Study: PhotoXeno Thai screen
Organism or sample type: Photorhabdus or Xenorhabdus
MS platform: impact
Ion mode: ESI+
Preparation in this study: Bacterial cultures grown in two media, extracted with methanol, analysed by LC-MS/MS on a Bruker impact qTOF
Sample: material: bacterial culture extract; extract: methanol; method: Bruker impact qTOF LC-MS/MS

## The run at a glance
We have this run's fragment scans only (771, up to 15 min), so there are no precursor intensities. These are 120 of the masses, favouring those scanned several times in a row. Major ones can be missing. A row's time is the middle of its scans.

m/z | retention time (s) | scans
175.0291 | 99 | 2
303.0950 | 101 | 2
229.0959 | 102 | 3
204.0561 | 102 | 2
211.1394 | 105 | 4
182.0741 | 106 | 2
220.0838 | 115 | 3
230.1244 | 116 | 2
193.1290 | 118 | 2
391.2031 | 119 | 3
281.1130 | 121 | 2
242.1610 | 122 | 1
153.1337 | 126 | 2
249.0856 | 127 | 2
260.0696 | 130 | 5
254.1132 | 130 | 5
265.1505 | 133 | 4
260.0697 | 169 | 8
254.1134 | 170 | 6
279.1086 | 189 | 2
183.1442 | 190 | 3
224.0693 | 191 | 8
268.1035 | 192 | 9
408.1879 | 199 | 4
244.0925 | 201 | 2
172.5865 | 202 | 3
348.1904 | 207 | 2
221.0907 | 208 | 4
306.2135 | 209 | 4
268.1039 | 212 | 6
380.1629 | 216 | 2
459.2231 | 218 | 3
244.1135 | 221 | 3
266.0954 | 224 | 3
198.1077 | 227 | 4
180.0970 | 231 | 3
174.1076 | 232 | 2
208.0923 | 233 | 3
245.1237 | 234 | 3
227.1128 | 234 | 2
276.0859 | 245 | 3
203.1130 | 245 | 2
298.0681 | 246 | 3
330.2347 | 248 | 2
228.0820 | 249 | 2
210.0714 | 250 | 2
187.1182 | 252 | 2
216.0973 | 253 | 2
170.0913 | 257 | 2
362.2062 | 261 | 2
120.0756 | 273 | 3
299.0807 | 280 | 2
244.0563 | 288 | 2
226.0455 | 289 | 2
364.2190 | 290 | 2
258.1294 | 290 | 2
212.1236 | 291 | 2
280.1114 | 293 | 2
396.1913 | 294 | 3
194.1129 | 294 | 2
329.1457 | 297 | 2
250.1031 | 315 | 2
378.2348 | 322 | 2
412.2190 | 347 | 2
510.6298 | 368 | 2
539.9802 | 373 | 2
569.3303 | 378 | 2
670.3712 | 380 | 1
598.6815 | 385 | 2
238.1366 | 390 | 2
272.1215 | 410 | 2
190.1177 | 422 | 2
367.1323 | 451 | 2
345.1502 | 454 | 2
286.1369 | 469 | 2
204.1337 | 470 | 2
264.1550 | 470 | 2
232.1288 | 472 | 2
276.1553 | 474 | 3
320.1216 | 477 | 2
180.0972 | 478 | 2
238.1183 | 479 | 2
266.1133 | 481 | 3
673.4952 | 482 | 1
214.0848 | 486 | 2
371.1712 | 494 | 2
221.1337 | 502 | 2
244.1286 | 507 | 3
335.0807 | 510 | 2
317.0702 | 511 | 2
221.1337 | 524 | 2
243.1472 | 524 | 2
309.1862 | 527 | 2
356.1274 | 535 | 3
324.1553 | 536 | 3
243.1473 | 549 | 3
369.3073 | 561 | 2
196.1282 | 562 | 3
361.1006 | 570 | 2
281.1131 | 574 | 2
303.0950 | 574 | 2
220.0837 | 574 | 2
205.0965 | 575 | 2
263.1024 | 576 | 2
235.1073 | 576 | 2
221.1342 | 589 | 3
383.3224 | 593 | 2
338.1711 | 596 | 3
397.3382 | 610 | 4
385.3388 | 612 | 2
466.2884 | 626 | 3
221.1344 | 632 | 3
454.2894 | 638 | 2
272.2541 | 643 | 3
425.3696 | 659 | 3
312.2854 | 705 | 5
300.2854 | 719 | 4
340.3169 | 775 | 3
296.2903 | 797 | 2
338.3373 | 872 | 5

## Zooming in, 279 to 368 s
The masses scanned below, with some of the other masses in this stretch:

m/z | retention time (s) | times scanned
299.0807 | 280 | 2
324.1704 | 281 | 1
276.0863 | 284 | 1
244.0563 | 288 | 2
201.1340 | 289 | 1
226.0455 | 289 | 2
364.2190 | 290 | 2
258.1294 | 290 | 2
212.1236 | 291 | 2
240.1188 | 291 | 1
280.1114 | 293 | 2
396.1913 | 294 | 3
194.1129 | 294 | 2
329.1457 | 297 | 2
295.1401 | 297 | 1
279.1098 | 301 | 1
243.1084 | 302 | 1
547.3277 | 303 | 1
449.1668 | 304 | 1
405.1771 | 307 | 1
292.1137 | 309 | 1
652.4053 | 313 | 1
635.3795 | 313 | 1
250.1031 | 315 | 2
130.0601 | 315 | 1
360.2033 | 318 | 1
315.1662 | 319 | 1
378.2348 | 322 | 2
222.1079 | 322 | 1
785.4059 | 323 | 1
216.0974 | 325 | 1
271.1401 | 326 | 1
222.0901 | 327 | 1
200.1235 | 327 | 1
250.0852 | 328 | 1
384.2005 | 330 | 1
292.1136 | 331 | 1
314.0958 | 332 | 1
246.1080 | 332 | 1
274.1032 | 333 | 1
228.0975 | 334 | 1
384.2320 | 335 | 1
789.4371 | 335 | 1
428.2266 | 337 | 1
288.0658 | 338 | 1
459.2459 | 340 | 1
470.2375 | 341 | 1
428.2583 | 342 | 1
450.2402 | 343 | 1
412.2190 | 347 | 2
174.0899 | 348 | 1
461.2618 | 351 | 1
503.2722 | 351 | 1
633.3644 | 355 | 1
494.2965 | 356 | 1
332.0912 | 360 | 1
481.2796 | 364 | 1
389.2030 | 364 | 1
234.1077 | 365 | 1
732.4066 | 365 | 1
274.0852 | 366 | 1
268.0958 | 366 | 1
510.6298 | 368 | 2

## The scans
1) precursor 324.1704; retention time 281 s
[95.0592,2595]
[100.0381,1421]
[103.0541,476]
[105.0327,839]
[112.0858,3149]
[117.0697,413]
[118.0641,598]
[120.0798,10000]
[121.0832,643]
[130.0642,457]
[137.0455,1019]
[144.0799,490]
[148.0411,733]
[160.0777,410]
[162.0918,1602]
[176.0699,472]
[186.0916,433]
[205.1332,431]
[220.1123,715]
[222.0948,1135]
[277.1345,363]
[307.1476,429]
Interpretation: Tentative formulas, best first: C16H26N3O2S+ 0.54; C19H22N3O2+ 0.44. Top candidate: [M+H]+ of C16H25N3O2S. Under C16H26N3O2S+: peaks explained: 307.1476 C16H23N2O2S+, 222.0948 C12H16NOS+, 205.1332 C12H17N2O+, 176.0699 C10H10NO2+, 162.0918 C10H12NO+, 160.0777 C7H14NOS+, 148.0411 C5H10NO2S+, 144.0799 C10H10N+, 130.0642 C9H8N+, 118.0641 C8H8N+, 117.0697 C9H9+, 112.0858 C5H10N3+, 105.0327 C7H5O+, 103.0541 C8H7+, 100.0381 C4H6NO2+, 95.0592 C5H7N2+. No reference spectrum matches.

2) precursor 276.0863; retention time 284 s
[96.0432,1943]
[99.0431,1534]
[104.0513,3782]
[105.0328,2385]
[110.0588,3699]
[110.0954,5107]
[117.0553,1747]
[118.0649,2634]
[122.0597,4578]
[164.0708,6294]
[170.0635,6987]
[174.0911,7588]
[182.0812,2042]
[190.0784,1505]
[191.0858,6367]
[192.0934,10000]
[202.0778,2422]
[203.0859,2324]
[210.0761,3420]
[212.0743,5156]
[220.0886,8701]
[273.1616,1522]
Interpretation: By mass alone: 118.0649 C8H8N+. No formula scored well. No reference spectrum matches.

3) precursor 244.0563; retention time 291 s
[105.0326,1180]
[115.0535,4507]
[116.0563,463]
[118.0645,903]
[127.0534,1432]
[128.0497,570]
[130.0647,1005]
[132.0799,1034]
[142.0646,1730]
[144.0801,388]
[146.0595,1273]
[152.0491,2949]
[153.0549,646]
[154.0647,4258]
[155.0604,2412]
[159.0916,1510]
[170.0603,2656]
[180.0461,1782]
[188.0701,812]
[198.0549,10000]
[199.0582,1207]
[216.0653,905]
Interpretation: Tentative formulas, best first: C13H10NO4+ 0.18. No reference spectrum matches.

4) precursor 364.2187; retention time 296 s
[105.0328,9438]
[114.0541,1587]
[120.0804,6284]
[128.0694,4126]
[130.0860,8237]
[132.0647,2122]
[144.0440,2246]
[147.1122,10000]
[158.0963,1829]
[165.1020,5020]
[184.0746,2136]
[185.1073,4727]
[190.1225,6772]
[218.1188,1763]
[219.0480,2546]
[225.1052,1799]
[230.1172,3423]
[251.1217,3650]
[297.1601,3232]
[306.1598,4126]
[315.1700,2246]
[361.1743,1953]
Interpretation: Ion C19H30N3O4+, likely [M+H]+ of C19H29N3O4; structure open. A better scan would help confirm this.
Peak formulas, by exact mass:
315.1700 = C18H23N2O3+
297.1601 = C18H21N2O2+
230.1172 = C14H16NO2+ loss of C5H14N2O2
218.1188 = C13H16NO2+ loss of C6H14N2O2
190.1225 = C12H16NO+ loss of C7H14N2O3
185.1073 = C12H13N2+ loss of C7H17NO4
184.0746 = C12H10NO+
165.1020 = C9H13N2O+ loss of C10H17NO3
158.0963 = C11H12N+
147.1122 = C6H15N2O2+
144.0440 = C9H6NO+
132.0647 = C5H10NO3+
130.0860 = C6H12NO2+
128.0694 = C6H10NO2+
114.0541 = C5H8NO2+
105.0328 = C7H5O+

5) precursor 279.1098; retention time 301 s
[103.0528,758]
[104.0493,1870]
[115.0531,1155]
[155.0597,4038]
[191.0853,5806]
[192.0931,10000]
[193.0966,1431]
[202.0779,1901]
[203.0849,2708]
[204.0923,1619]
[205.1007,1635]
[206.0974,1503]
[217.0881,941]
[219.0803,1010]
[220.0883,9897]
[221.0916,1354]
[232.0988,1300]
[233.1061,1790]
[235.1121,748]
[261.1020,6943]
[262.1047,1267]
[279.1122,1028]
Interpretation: Ion C17H15N2O2+, likely [M+H]+ of C17H14N2O2; structure open.
Peak formulas, by exact mass:
279.1122 = C17H15N2O2+ (precursor)
261.1020 = C17H13N2O+ loss of H2O
233.1061 = C16H13N2+ loss of CH2O2
219.0803 = C16H11O+ loss of CH4N2O
206.0974 = C15H12N+ loss of C2H3NO2
205.1007 = C16H13+ loss of CH2N2O2
203.0849 = C16H11+ loss of CH4N2O2
191.0853 = C15H11+ loss of C2H4N2O2
155.0597 = C10H7N2+ loss of C7H8O2
115.0531 = C9H7+ loss of C8H8N2O2
104.0493 = C7H6N+ loss of C10H9NO2
103.0528 = C8H7+ loss of C9H8N2O2

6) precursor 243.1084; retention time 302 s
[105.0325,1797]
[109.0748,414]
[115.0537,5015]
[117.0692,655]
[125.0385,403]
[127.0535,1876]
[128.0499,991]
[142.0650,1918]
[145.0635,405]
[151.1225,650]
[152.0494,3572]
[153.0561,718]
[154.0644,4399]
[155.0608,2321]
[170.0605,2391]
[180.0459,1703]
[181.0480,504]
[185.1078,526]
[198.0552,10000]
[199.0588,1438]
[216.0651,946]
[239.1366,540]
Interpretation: Tentative formulas, best first: C14H15N2O2+ 0.14. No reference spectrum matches.

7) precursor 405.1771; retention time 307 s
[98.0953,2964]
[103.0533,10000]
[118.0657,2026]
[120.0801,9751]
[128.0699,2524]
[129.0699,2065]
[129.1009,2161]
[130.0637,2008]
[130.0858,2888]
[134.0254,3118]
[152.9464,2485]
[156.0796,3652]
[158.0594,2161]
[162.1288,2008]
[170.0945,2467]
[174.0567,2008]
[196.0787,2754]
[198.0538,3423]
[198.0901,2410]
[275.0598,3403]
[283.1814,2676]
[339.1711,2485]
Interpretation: By mass alone: 98.0953 C6H12N+. No formula scored well. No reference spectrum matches.

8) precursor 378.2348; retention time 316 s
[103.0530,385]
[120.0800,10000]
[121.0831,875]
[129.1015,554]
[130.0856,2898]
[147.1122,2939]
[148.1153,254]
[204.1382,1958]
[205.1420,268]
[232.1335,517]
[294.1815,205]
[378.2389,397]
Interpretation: Ion C20H32N3O4+, likely [M+H]+ of C20H31N3O4; structure open.
Ranked candidates for C20H31N3O4 [M+H]+:
CCCCC(=O)NC(Cc1ccccc1)C(=O)NC(CCCCN)C(=O)O (in silico), p=9%
CC(C)CC(=O)NC(Cc1ccccc1)C(=O)NC(CCCCN)C(=O)O (in silico), p=7%
not listed, p=84%
Peak formulas, by exact mass:
378.2389 = C20H32N3O4+ (precursor)
232.1335 = C14H18NO2+ loss of C6H14N2O2
204.1382 = C13H18NO+ loss of C7H14N2O3
147.1122 = C6H15N2O2+
130.0856 = C6H12NO2+
129.1015 = C6H13N2O+

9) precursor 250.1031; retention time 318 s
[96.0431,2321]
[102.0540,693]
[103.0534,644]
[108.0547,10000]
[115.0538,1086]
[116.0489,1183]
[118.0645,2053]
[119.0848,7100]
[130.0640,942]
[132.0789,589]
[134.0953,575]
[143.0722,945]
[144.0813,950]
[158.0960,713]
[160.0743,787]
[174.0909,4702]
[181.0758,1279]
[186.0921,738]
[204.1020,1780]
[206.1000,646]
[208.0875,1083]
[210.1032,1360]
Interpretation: By mass alone: 102.0540 C4H8NO2+. Tentative formulas, best first: C13H16NO4+ 0.33. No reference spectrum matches.

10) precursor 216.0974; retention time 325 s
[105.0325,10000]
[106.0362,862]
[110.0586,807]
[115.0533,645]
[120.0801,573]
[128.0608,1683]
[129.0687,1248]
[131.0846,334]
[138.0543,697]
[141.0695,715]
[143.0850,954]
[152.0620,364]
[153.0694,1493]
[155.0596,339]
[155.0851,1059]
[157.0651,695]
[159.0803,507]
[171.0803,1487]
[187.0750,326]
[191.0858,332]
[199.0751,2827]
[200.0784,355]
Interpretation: The ion is C13H14NO2+.
Peak formulas, by exact mass:
199.0751 = C13H11O2+ loss of NH3
171.0803 = C12H11O+ loss of CH3NO
159.0803 = C11H11O+ loss of C2H3NO
157.0651 = C11H9O+ loss of C2H5NO
155.0851 = C12H11+ loss of CH3NO2
153.0694 = C12H9+ loss of CH5NO2
143.0850 = C11H11+ loss of C2H3NO2
141.0695 = C11H9+ loss of C2H5NO2
138.0543 = C7H8NO2+ loss of C6H6
129.0687 = C10H9+ loss of C3H5NO2
115.0533 = C9H7+ loss of C4H7NO2
110.0586 = C6H8NO+ loss of C7H6O
105.0325 = C7H5O+ loss of C6H9NO

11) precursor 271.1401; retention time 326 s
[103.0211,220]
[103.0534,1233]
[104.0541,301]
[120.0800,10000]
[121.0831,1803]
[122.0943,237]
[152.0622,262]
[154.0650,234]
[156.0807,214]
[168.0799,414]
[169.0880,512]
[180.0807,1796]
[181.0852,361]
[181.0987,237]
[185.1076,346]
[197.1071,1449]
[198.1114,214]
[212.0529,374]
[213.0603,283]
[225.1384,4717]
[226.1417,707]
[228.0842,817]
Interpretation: Tentative formulas, best first: C16H19N2O2+ 0.55. Top candidate: [M+H]+ of C16H18N2O2. Under C16H19N2O2+: assigned ions: 225.1384 C15H17N2+, 197.1071 C13H13N2+, 180.0807 C13H10N+, 168.0799 C12H10N+, 103.0534 C8H7+. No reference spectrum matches.

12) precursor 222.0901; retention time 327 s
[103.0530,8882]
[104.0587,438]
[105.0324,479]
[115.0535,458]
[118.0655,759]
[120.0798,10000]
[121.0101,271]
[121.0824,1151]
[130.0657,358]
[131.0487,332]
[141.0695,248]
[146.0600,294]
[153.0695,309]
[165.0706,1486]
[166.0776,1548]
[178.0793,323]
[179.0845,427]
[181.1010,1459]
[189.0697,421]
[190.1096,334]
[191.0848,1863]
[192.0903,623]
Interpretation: Best formula C15H11NO as [M+H]+; not identified further.
Peak formulas, by exact mass:
179.0845 = C14H11+ loss of HNCO
165.0706 = C13H9+ loss of C2H3NO
118.0655 = C8H8N+ loss of C7H4O
115.0535 = C9H7+ loss of C6H5NO
105.0324 = C7H5O+ loss of C8H7N
103.0530 = C8H7+ loss of C7H5NO

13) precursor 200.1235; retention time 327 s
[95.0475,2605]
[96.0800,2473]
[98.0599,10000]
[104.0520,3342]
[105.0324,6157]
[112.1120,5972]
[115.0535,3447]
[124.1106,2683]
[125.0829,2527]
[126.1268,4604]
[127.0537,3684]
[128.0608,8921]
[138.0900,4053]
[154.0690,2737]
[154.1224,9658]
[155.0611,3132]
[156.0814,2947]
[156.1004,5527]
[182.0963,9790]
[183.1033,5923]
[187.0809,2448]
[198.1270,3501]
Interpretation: By mass alone: 112.1120 C7H14N+. No formula scored well. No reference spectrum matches.

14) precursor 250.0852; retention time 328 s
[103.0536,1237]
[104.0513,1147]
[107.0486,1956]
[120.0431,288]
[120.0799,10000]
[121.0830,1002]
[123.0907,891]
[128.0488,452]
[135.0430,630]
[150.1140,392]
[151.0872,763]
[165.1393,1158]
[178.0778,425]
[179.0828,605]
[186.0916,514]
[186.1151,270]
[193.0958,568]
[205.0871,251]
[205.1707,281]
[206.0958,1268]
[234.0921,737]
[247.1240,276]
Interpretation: Precursor loses CO2 to 206.0958. Tentative formulas, best first: C16H12NO2+ 0.85; C8H16N3O4S+ 0.08. Under C16H12NO2+: fragments: 206.0958 C15H12N+, 179.0828 C14H11+, 135.0430 C8H7O2+, 128.0488 C9H6N+, 107.0486 C7H7O+, 103.0536 C8H7+. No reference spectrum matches.

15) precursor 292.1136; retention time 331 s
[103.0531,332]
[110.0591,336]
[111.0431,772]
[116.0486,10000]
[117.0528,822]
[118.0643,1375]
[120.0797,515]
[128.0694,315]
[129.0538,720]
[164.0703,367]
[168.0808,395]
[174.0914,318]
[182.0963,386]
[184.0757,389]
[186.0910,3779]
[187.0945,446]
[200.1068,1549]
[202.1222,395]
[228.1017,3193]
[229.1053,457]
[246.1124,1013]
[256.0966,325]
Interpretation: Ion C15H18NO5+, likely [M+H]+ of C15H17NO5; structure open.
Peak formulas, by exact mass:
246.1124 = C14H16NO3+ loss of CH2O2
228.1017 = C14H14NO2+ loss of CH2O2 + H2O
200.1068 = C13H14NO+ loss of C2H4O4
186.0910 = C12H12NO+ loss of C3H6O4
129.0538 = C6H9O3+ loss of C9H9NO2
118.0643 = C8H8N+ loss of C7H10O5
116.0486 = C8H6N+ loss of C7H12O5
111.0431 = C6H7O2+ loss of C9H11NO3

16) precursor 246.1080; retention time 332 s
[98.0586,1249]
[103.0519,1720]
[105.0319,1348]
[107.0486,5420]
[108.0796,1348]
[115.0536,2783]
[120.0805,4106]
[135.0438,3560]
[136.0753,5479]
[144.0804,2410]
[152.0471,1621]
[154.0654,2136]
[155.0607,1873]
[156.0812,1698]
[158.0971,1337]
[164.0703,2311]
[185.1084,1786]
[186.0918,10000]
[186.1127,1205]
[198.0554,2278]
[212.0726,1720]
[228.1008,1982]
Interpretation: The ion is C12H17NNaO3+.
Peak formulas, by exact mass:
228.1008 = C12H15NNaO2+ loss of H2O
186.1127 = C9H16NO3+ loss of C3HNa
186.0918 = C12H12NO+
164.0703 = C9H10NO2+ loss of C3H7NaO
158.0971 = C11H12N+
156.0812 = C11H10N+
154.0654 = C11H8N+
144.0804 = C10H10N+
136.0753 = C8H10NO+ loss of C4H7NaO2
135.0438 = C8H7O2+ loss of C4H10NNaO
115.0536 = C9H7+
107.0486 = C7H7O+ loss of C5H10NNaO2

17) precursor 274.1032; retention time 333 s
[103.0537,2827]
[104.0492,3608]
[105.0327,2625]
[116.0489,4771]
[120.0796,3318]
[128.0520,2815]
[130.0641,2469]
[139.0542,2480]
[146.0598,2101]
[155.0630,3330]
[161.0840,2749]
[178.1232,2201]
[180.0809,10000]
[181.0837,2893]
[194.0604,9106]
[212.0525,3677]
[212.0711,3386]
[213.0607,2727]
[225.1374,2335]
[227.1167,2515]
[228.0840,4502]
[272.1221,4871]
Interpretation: Ion formula probably C15H16NO4+. This ion alone may not settle the call.
Peak formulas, by exact mass:
212.0711 = C13H10NO2+ loss of C2H6O2
194.0604 = C13H8NO+
180.0809 = C13H10N+ loss of C2H6O4
146.0598 = C9H8NO+ loss of C6H8O3
139.0542 = C11H7+ loss of C4H9NO4
130.0641 = C9H8N+ loss of C6H8O4
116.0489 = C8H6N+ loss of C7H10O4
105.0327 = C7H5O+ loss of C8H11NO3
104.0492 = C7H6N+ loss of C8H10O4
103.0537 = C8H7+ loss of C7H9NO4

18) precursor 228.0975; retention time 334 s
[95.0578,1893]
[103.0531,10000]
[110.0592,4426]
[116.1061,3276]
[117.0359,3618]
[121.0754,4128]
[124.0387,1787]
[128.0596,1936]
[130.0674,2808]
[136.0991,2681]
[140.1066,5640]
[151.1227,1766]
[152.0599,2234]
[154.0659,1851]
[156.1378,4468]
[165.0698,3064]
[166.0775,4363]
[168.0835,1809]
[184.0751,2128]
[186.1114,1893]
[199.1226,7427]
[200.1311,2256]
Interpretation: Ion formula probably C12H15NNaO2+. This ion alone may not settle the call. Some main peaks are unassigned, so the spectrum may be mixed.

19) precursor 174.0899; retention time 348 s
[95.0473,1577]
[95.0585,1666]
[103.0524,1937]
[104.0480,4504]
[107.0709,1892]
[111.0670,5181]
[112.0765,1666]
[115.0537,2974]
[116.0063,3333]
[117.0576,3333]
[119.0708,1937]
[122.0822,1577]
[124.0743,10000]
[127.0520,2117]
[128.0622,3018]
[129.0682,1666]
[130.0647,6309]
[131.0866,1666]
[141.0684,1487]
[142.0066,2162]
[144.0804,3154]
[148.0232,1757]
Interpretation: Ion C11H12NO+, likely [M+H]+ of C11H11NO; structure open.
Ranked candidates for C11H11NO [M+H]+:
Pyroquilon, O=C1CCc2cccc3c2N1CC3, p=46%
not listed, p=54%
Peak formulas, by exact mass:
144.0804 = C10H10N+ loss of CH2O
131.0866 = C10H11+ loss of HNCO
130.0647 = C9H8N+ loss of C2H4O
129.0682 = C10H9+ loss of CH3NO
127.0520 = C10H7+ loss of CH5NO
124.0743 = C7H10NO+ loss of C4H2
115.0537 = C9H7+ loss of C2H5NO
104.0480 = C7H6N+ loss of C4H6O
103.0524 = C8H7+ loss of C3H5NO
95.0473 = C6H7O+ loss of C5H5N

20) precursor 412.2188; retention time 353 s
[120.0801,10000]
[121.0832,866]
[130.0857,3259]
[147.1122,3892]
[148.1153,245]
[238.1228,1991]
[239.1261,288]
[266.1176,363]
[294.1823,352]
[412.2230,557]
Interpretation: Ion C23H30N3O4+, likely [M+H]+ of C23H29N3O4; structure open.
Peak formulas, by exact mass:
412.2230 = C23H30N3O4+ (precursor)
238.1228 = C16H16NO+ loss of C7H14N2O3
147.1122 = C6H15N2O2+
130.0857 = C6H12NO2+

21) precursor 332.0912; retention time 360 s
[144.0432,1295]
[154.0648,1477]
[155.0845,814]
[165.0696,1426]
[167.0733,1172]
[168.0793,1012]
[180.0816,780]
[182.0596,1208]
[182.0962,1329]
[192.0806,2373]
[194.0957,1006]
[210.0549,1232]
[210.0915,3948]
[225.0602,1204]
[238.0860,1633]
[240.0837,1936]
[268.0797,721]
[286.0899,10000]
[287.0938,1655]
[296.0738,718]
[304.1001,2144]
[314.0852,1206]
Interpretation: Tentative formulas, best first: C17H18NO4S+ 0.35. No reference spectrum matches.

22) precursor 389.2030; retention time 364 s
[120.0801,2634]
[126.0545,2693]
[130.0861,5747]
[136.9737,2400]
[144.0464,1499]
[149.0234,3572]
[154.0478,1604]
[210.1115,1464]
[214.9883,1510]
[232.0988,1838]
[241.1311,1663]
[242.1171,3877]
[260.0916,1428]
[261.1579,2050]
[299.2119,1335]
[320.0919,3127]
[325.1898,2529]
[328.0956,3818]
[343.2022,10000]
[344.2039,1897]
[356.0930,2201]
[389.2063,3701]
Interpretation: Ion formula probably C21H29N2O5+.
Ranked candidates for C21H28N2O5 [M+H]+:
CCCCN1C(=O)C2C(c3ccccc3O)NC(CC(C)C)(C(=O)O)C2C1=O, p=19%
not listed, p=81%
Peak formulas, by exact mass:
389.2063 = C21H29N2O5+ (precursor)
343.2022 = C20H27N2O3+ loss of CH2O2
325.1898 = C20H25N2O2+ loss of CH2O2 + H2O
299.2119 = C19H27N2O+ loss of C2H2O4
261.1579 = C15H21N2O2+ loss of C6H8O3
260.0916 = C14H14NO4+ loss of C7H15NO
242.1171 = C15H16NO2+ loss of C6H13NO3
241.1311 = C15H17N2O+ loss of C6H12O4
210.1115 = C11H16NO3+ loss of C10H13NO2
154.0478 = C7H8NO3+
149.0234 = C8H5O3+
130.0861 = C6H12NO2+
126.0545 = C6H8NO2+

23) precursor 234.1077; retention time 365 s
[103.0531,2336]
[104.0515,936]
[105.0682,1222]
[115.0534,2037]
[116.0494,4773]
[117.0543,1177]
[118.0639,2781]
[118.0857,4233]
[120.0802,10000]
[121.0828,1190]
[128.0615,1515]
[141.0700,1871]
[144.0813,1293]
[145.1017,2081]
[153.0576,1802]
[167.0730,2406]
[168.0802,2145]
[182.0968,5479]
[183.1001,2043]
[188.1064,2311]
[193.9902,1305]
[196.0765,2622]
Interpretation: By mass alone: 118.0857 C5H12NO2+. Tentative formulas, best first: C14H14F2N+ 0.11. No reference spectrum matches.

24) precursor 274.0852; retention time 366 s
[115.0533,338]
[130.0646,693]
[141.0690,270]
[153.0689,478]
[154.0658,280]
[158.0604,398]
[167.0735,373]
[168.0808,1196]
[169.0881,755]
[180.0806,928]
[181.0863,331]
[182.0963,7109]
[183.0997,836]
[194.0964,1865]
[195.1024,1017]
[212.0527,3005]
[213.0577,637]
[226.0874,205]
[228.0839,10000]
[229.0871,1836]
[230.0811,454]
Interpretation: Tentative formulas, best first: C15H16NO2S+ 0.10. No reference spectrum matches.

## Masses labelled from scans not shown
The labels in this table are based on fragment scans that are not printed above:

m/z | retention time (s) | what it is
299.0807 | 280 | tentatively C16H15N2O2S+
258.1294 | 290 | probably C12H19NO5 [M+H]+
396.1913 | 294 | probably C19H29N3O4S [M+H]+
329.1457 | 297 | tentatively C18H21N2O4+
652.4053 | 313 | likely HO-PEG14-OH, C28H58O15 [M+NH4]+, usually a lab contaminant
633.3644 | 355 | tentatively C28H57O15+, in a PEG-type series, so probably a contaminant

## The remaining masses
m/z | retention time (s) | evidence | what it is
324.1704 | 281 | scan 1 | no label
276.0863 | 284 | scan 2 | no label
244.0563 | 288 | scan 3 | no label
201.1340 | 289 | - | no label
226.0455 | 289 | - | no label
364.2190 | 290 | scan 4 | probably C19H29N3O4 [M+H]+
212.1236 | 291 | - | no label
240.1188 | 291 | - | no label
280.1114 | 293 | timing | probably [M+Na]+ of the molecule that gives 258.1294 (C12H19NO5)
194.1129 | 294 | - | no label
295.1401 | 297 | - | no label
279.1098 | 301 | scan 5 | probably C17H14N2O2 [M+H]+
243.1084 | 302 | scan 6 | no label
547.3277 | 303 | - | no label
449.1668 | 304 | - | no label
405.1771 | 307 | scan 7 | no label
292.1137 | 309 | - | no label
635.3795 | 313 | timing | probably [M+H]+ of the molecule that gives 652.4053 (likely HO-PEG14-OH), usually a lab contaminant
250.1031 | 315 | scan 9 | no label
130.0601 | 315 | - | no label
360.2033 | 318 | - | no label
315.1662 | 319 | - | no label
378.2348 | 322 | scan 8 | probably C20H31N3O4 [M+H]+
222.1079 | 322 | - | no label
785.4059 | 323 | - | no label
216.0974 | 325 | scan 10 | C13H14NO2+
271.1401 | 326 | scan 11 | no label
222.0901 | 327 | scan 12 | probably C15H11NO [M+H]+
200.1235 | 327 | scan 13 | no label
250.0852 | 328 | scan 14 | no label
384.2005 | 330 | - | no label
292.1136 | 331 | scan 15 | probably C15H17NO5 [M+H]+
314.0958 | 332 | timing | probably [M+Na]+ of the molecule that gives 292.1136 (C15H17NO5)
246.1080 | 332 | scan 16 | C12H17NNaO3+
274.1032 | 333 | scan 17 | tentatively C15H16NO4+
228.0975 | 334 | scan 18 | tentatively C12H15NNaO2+ (the spectrum may be mixed)
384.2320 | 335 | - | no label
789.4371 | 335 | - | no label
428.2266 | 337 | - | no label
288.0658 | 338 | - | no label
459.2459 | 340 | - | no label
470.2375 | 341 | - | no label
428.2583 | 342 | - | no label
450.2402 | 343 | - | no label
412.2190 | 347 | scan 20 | probably C23H29N3O4 [M+H]+
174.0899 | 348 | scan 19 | probably C11H11NO [M+H]+
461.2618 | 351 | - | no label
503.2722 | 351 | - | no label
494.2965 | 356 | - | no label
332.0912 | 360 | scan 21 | no label
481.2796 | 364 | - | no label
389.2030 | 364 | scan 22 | tentatively C21H29N2O5+
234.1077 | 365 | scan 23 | no label
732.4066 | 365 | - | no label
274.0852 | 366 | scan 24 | no label
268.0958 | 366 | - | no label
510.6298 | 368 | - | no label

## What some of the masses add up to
- At 290 s, 2 masses probably come from one molecule, C12H19NO5: 258.1294 [M+H]+ and 280.1114 [M+Na]+.
- At 313 s, 2 masses probably come from one molecule, likely HO-PEG14-OH (C28H58O15), usually a lab contaminant: 652.4053 [M+NH4]+ and 635.3795 [M+H]+.
- At 331 s, 2 masses probably come from one molecule, C15H17NO5: 292.1136 [M+H]+ and 314.0958 [M+Na]+.